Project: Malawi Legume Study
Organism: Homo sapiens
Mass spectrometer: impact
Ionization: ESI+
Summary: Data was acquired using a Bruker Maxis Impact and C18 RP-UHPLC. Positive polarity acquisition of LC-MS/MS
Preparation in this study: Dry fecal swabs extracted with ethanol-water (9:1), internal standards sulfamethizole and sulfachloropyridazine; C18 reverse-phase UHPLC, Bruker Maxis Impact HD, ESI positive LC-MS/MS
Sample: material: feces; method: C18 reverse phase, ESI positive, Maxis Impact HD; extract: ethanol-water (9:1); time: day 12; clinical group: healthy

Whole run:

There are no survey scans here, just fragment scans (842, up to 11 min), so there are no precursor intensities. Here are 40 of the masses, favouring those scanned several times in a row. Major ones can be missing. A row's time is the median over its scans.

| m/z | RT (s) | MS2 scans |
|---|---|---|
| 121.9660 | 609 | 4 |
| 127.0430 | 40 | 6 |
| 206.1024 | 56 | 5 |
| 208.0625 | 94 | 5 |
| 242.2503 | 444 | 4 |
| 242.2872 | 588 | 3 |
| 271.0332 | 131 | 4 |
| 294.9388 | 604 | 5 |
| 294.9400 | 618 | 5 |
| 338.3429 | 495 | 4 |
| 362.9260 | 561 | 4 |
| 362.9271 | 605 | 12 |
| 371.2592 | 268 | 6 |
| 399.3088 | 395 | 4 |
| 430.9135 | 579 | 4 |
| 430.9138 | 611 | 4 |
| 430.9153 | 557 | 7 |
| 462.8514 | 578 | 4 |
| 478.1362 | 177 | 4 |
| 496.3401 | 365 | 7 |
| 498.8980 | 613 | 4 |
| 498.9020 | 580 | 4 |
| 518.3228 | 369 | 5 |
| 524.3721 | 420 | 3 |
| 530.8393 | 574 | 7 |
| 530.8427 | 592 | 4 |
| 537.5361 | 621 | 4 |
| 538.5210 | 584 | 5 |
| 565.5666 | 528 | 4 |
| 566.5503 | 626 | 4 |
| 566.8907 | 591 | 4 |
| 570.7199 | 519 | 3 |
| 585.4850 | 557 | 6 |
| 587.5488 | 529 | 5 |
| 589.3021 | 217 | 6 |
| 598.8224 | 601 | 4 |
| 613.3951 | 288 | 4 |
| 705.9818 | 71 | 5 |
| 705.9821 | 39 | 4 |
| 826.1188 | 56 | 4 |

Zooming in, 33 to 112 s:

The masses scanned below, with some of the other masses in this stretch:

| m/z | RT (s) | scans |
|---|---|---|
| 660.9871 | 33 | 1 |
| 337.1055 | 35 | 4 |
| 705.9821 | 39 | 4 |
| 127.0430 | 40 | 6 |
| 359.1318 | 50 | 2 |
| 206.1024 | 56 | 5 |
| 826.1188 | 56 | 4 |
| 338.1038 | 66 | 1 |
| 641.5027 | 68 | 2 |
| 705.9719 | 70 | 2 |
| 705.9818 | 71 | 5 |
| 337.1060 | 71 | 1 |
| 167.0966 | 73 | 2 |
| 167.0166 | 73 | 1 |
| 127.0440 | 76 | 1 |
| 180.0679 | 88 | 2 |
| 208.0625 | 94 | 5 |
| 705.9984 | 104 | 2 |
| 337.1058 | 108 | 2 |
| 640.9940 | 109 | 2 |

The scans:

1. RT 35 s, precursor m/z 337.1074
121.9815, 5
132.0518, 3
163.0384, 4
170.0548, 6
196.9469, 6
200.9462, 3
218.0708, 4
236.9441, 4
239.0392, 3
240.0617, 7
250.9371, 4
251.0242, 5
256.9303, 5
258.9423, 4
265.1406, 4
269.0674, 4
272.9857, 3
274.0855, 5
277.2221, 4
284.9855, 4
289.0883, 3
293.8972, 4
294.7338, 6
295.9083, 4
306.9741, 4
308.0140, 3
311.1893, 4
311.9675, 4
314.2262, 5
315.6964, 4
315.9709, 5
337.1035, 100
Best ion formula, uncertain: C18H18NaO5+. Another ion of the same compound would help confirm this.

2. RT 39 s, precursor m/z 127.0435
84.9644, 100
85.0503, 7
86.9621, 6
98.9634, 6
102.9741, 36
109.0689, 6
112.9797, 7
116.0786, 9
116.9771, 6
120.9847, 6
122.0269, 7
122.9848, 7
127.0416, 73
Likely inorganic or metal-containing ion. A better scan would help confirm this.

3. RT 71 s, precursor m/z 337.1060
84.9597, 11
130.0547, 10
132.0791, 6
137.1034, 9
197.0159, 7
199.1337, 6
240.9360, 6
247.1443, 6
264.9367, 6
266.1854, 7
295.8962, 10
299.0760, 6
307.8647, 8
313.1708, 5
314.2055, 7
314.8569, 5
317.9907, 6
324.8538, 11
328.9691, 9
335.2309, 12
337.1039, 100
Ion formula C18H18NaO5+; adduct and structure open. Another ion of the same compound would help confirm this.

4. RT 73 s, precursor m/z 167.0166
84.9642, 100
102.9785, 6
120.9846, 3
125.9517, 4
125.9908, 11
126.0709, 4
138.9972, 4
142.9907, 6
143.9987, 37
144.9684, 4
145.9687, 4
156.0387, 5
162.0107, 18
Probably not a sample metabolite as such: manganese adduct ion, MnC6H10NO+.

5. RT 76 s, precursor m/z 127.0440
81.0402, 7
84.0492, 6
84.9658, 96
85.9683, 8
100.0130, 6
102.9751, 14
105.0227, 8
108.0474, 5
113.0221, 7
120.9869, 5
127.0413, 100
Likely inorganic or metal-containing ion.

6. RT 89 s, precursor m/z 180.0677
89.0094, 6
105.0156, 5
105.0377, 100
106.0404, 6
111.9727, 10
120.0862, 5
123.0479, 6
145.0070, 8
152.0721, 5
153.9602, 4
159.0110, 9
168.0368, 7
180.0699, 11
Best ion formula, uncertain: C6H14NO3S+. Another ion of the same compound would help confirm this.
Fragment ions: 180.0699 precursor; 123.0479 C4H11O2S+ loss of C2H3NO; 105.0377 C4H9OS+ loss of C2H5NO2

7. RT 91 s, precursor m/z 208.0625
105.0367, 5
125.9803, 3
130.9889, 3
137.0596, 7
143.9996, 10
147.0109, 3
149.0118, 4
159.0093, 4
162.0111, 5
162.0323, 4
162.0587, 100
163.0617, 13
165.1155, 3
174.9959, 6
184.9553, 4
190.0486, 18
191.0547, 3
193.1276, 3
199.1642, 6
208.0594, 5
Likely formula C7H13NO4S ([M+H]+, ion C7H14NO4S+). Class: Carboxylic acids and derivatives. A better scan would help confirm this.
Fragment ions: 162.0587 C6H12NO2S+ loss of CH2O2; 105.0367 C4H9OS+

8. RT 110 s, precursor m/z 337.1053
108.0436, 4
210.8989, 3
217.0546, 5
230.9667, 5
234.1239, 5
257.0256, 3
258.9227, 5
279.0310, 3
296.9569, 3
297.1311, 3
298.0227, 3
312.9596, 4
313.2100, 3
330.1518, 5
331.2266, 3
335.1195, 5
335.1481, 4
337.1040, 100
Ion formula C18H18NaO5+; adduct and structure open. Another ion of the same compound would help confirm this.

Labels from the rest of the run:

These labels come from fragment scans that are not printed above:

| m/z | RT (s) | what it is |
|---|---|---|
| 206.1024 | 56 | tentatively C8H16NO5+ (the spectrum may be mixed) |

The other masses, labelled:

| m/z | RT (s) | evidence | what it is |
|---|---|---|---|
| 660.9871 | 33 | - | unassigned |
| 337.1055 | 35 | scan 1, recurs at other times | tentatively C18H18NaO5+ (perhaps background, or a peak's tail) |
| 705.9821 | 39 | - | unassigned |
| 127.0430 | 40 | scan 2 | probably an inorganic or metal-containing ion |
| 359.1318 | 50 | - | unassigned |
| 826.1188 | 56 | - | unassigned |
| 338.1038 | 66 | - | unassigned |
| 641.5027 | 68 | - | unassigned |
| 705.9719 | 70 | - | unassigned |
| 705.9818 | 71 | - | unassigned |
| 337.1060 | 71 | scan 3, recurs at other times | probably C18H18NaO5+ (perhaps background, or a peak's tail) |
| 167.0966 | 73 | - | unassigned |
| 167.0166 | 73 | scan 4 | probably a manganese adduct ion |
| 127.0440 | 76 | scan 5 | probably an inorganic or metal-containing ion |
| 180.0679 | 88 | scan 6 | tentatively C6H14NO3S+ |
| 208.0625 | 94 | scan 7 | probably C7H13NO4S [M+H]+ |
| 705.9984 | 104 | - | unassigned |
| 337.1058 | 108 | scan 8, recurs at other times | probably C18H18NaO5+ (perhaps background, or a peak's tail) |
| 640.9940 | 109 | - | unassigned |